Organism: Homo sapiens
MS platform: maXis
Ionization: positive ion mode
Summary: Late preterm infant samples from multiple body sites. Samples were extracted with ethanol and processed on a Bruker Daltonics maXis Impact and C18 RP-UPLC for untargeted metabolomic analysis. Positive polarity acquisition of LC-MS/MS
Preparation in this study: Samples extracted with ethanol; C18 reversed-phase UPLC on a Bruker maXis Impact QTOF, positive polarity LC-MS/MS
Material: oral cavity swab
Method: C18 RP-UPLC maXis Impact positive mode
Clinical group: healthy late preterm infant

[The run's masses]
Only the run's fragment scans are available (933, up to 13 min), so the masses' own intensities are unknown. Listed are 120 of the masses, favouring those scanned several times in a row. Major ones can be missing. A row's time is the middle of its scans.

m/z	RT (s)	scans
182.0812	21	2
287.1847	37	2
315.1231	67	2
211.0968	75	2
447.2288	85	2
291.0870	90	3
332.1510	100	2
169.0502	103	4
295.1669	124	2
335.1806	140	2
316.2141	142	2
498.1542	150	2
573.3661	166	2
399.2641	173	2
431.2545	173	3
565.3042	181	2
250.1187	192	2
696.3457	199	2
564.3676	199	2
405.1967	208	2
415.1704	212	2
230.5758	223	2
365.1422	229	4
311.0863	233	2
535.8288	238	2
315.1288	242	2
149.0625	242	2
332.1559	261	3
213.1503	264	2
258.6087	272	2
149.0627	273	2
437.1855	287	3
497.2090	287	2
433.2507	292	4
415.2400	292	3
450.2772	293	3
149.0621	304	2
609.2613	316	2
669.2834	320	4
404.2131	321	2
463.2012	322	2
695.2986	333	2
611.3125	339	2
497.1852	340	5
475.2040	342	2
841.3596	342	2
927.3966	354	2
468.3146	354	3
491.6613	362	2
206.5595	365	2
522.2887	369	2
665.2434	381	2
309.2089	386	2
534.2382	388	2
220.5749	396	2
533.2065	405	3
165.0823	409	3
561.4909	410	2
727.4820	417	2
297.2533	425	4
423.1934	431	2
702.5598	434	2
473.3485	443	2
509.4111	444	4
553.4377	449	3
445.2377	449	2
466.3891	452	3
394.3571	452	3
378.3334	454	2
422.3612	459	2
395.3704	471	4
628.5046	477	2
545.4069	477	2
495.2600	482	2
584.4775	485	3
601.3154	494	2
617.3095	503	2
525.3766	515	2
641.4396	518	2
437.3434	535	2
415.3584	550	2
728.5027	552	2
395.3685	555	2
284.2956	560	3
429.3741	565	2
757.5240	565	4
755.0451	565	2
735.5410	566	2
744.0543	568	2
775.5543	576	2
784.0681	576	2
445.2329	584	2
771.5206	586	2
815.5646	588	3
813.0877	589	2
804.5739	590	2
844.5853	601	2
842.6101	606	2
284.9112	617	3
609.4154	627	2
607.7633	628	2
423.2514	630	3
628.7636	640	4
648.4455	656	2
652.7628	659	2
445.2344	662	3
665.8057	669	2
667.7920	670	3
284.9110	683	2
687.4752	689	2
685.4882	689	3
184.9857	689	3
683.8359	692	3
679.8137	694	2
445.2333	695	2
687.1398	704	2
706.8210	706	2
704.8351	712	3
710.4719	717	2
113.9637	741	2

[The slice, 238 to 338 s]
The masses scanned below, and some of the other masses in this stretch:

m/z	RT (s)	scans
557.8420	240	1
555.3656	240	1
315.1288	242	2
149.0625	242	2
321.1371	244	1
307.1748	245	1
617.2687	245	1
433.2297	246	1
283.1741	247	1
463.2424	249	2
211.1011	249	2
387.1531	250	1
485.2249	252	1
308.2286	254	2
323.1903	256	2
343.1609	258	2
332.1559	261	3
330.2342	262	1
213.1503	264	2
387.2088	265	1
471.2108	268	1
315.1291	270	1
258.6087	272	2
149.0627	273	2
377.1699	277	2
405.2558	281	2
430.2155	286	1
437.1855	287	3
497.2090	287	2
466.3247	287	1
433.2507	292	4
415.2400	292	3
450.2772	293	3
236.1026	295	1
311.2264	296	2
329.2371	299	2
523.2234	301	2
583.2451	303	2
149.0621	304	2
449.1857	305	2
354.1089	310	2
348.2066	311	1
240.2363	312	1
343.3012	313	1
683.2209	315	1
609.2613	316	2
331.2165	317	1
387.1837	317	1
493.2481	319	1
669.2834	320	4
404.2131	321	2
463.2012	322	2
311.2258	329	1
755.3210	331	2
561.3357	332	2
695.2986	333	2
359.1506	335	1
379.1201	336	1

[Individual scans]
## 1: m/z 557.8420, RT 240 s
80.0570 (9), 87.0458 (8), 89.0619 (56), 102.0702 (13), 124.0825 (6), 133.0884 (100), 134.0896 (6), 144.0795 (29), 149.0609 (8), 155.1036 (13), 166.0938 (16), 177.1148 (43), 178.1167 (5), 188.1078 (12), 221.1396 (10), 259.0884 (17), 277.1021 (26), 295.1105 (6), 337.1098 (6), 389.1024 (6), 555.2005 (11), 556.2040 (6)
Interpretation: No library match. No confident formula. Low-mass fragments fit 89.0619 C4H9O2+, 87.0458 C4H7O2+.

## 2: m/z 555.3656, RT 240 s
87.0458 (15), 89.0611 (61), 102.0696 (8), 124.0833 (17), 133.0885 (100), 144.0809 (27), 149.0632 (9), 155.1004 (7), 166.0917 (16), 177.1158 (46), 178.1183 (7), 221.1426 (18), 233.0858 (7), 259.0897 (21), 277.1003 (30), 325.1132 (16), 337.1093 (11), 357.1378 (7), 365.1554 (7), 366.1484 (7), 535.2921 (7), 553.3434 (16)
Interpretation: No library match. No confident formula. Low-mass fragments fit 89.0611 C4H9O2+, 87.0458 C4H7O2+.

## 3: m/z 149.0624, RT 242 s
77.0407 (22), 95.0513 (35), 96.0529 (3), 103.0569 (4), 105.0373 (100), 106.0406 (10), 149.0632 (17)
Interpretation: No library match. Tentative formulas, best first: C6H13O2S+ 0.70. Top candidate: [M+H]+ of C6H12O2S. Low-mass fragments fit 95.0513 C6H7O+.

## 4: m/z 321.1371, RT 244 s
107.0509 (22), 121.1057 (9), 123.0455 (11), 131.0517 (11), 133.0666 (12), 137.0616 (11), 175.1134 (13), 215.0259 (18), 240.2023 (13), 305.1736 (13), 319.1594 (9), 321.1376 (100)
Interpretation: Ion formula probably C17H21O6+. This scan alone may not settle the call.

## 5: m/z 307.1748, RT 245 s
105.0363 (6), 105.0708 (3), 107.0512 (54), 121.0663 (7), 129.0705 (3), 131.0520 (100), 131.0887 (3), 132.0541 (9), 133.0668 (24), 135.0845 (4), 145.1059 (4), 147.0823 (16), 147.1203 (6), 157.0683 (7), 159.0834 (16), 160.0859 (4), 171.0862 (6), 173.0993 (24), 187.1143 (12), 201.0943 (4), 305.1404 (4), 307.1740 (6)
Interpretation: Ion formula probably C14H27O7+. Possibly formed in the source. Some main peaks are unassigned, so the spectrum may be mixed.

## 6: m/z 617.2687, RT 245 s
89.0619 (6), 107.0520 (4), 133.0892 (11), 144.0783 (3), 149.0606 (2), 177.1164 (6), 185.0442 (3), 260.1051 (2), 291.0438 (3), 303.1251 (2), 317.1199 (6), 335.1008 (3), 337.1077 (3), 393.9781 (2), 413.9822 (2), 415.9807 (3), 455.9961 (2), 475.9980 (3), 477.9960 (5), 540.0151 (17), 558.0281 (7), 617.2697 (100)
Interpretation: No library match. No confident formula. Low-mass fragments fit 89.0619 C4H9O2+.

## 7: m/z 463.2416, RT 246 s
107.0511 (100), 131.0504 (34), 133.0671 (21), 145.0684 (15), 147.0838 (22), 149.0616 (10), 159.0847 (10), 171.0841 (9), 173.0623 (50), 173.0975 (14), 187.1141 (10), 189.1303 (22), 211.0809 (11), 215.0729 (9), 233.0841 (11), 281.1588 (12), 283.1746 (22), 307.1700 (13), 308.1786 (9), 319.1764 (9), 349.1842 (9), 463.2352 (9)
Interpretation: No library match. Tentative formulas, best first: C28H35N2O2S+ 0.10.

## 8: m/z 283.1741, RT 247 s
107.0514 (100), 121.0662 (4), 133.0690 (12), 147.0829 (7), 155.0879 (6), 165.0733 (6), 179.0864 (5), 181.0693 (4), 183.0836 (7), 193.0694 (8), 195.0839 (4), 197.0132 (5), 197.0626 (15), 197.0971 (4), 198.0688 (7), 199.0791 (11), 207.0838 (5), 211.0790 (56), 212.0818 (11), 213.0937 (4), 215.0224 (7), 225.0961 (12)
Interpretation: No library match. Tentative formulas, best first: C16H27O2S+ 0.59.

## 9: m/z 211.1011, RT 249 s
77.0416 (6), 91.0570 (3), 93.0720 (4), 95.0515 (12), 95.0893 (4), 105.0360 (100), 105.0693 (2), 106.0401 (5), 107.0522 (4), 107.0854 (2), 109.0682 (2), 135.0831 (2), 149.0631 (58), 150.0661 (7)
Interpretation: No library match. Tentative formulas, best first: C8H19O4S+ 0.12.

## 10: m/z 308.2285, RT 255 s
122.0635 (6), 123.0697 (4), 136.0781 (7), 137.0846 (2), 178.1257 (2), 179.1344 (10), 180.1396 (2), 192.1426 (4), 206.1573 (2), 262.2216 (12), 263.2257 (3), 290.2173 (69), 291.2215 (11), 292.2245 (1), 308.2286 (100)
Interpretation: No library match. No confident formula. Precursor loses H2O to 290.2173, CH2O2 to 262.2216.

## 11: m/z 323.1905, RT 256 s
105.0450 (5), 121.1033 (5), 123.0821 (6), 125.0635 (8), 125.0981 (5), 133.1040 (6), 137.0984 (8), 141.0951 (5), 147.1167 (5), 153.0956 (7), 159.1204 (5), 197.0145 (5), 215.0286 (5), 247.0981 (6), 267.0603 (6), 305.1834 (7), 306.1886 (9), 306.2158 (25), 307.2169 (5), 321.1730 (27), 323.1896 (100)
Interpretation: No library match. No confident formula. Precursor loses H2O to 305.1834. Low-mass fragments fit 137.0984 C9H13O+, 125.0981 C8H13O+, 121.1033 C9H13+.

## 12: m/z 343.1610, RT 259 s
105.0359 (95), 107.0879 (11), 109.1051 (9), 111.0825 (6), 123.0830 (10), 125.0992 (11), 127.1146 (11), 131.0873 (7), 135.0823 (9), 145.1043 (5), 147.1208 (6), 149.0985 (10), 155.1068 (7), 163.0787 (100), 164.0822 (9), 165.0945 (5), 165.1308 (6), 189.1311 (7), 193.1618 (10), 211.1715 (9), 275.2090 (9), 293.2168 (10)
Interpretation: Ion formula probably C18H20FN4O2+. This scan alone may not settle the call.

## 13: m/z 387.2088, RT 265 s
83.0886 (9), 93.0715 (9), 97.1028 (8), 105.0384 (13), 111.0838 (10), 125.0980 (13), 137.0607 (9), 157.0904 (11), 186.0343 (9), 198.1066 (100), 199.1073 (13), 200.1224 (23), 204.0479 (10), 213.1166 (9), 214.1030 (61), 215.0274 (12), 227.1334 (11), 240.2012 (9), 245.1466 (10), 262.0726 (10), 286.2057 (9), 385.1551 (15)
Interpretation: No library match. No confident formula. Low-mass fragments fit 97.1028 C7H13+, 93.0715 C7H9+.

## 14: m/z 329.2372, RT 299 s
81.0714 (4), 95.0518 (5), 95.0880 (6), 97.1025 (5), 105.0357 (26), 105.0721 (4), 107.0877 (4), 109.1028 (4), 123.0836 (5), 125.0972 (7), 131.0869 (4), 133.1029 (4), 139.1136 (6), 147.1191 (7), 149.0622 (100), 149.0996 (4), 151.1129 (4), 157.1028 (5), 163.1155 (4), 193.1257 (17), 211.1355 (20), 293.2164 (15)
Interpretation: A weak lead: FA 18:2;O3, C18H32O5, [M+H]+.

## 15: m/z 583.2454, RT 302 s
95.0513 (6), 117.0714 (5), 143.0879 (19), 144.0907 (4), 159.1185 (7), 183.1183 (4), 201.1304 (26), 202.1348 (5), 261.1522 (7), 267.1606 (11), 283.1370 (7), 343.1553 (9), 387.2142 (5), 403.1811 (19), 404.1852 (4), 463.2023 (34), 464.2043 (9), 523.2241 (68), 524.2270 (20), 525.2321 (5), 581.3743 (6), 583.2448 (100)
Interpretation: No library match. Tentative formulas, best first: C26H39N4O9S+ 0.28. Precursor loses C2H4O2 to 523.2241, C6H12O6 to 403.1811. Low-mass fragments fit 95.0513 C6H7O+.

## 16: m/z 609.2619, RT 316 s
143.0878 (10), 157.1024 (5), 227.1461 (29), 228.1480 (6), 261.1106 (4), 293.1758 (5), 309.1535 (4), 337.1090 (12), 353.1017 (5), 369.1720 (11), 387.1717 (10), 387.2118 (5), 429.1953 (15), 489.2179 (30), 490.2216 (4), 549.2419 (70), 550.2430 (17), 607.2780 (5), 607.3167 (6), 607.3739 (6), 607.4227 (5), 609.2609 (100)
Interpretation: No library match. No confident formula. Precursor loses C2H4O2 to 549.2419, C6H12O6 to 429.1953.

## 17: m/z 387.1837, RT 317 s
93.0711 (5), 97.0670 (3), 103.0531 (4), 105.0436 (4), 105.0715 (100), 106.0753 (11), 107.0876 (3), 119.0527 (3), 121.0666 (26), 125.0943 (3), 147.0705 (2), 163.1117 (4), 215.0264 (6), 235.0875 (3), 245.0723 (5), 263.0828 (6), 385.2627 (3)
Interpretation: C22H27O6+; most likely C22H26O6 as [M+H]+. No structure assigned.
Structure candidates for C22H26O6 [M+H]+, most likely first: 51% Cc1ccc(C2OC3COC(c4ccc(C)cc4)OC3C(C(O)CO)O2)cc1 | 5% Cc1ccc(C2OCC(C3OC(c4ccc(C)cc4)OC3C(O)CO)O2)cc1 | 4% Cc1ccc(C2OCC(C(O)C(O)C3COC(c4ccc(C)cc4)O3)O2)cc1 | 40% other

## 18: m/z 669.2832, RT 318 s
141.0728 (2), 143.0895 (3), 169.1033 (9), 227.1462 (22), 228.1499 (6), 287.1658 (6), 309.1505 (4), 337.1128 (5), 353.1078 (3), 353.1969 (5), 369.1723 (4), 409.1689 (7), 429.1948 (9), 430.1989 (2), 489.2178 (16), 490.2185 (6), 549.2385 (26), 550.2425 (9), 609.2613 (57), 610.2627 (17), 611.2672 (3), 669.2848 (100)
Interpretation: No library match. No confident formula. Precursor loses C2H4O2 to 609.2613, C6H12O6 to 489.2178.

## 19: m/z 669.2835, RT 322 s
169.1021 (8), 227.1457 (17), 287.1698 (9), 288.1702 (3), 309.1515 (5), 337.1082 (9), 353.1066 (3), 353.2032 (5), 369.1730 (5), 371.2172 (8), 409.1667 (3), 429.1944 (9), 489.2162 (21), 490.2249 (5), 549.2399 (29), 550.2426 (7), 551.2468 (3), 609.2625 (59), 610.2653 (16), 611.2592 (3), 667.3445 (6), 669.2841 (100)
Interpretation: Ion formula probably C30H46NaO15+.

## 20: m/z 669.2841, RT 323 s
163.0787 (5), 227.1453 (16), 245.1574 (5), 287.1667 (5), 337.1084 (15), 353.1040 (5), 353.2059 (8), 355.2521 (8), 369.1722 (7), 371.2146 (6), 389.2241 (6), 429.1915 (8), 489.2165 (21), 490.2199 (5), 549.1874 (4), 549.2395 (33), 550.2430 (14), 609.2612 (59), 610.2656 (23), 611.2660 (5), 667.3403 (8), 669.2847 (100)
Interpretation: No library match. No confident formula. Precursor loses C2H4O2 to 609.2612, C6H12O6 to 489.2165.

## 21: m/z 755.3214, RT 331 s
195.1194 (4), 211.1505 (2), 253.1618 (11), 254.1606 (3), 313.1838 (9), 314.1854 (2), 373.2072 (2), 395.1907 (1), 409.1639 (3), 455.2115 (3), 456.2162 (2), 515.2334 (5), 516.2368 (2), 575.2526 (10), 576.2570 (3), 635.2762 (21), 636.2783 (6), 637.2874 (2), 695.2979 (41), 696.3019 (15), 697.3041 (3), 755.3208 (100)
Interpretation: Ion formula probably C34H52NaO17+.

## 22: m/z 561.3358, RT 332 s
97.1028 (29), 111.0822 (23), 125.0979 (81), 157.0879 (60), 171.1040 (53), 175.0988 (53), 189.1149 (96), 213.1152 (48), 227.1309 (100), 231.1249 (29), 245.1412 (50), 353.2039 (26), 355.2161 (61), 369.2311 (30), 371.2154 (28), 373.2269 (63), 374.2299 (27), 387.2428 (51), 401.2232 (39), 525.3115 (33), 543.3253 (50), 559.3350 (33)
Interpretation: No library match. Tentative formulas, best first: C27H49N2O10+ 0.09. Precursor loses H2O to 543.3253, 2 H2O to 525.3115. Low-mass fragments fit 97.1028 C7H13+.

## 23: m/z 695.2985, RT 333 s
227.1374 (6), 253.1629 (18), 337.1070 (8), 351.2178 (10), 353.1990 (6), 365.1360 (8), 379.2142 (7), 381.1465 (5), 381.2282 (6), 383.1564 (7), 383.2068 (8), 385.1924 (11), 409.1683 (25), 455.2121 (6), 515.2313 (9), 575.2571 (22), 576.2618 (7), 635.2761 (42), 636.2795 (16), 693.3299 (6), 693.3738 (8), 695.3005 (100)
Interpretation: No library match. No confident formula. Precursor loses C2H4O2 to 635.2761, C6H12O6 to 515.2313.

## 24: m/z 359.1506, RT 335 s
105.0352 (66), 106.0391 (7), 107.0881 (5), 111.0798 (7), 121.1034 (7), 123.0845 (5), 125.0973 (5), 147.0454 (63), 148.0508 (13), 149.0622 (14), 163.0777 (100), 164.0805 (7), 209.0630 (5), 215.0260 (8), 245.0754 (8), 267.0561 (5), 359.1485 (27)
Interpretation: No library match. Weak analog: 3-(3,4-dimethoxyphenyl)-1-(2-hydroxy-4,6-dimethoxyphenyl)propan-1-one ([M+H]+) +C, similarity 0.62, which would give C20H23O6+. Tentative formulas, best first: C21H19N4O2+ 0.29. Low-mass fragments fit 121.1034 C9H13+.

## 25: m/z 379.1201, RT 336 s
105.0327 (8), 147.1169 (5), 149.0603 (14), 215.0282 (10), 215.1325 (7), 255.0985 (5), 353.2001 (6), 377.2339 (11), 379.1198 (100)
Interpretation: Ion formula probably C20H20NaO6+. This scan alone may not settle the call.

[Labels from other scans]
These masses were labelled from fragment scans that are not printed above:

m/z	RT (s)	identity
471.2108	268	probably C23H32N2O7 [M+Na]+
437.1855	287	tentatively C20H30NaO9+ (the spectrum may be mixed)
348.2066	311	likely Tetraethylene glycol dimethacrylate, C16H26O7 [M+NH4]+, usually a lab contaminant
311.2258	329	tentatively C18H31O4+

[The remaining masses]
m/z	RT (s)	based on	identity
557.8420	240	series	likely a PEG-type polymer or detergent, in a series 44.026 Da apart in neutral mass
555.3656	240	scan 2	unlabelled
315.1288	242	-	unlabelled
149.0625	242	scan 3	unlabelled
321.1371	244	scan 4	tentatively C17H21O6+
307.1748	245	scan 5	tentatively C14H27O7+ (the spectrum may be mixed)
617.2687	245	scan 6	unlabelled
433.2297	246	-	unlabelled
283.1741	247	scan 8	unlabelled
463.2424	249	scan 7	unlabelled
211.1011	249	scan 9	unlabelled
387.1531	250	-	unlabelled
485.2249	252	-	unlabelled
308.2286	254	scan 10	unlabelled
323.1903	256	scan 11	unlabelled
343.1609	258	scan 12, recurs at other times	tentatively C18H20FN4O2+ (perhaps background, or a peak's tail)
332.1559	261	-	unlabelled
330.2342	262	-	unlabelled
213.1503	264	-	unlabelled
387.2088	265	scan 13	unlabelled
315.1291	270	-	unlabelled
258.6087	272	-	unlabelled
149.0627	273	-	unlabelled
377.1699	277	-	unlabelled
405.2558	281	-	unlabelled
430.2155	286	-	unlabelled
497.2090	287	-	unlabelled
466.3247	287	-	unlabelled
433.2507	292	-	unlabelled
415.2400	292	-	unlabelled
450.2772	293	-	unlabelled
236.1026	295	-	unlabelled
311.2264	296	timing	probably [M+H-H2O]+ of the molecule that gives 329.2371 (tentatively FA 18:2;O3)
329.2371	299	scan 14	tentatively FA 18:2;O3, C18H32O5 [M+H]+
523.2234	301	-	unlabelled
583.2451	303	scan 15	unlabelled
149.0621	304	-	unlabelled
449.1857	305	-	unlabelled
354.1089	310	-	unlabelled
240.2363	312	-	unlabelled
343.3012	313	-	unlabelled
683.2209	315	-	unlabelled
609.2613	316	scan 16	unlabelled
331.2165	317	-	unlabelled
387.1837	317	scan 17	probably C22H26O6 [M+H]+
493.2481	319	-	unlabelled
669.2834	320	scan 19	tentatively C30H46NaO15+
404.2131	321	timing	probably [M+NH4]+ of the molecule that gives 387.1837 (C22H26O6)
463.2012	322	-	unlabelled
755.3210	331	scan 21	tentatively C34H52NaO17+
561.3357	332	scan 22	unlabelled
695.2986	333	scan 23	unlabelled
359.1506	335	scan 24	unlabelled
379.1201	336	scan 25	tentatively C20H20NaO6+

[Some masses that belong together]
- At 299 s, 2 masses probably come from one molecule, tentatively FA 18:2;O3 (C18H32O5): 329.2371 [M+H]+ and 311.2264 [M+H-H2O]+.
- At 317 s, 2 masses probably come from one molecule, C22H26O6: 387.1837 [M+H]+ and 404.2131 [M+NH4]+.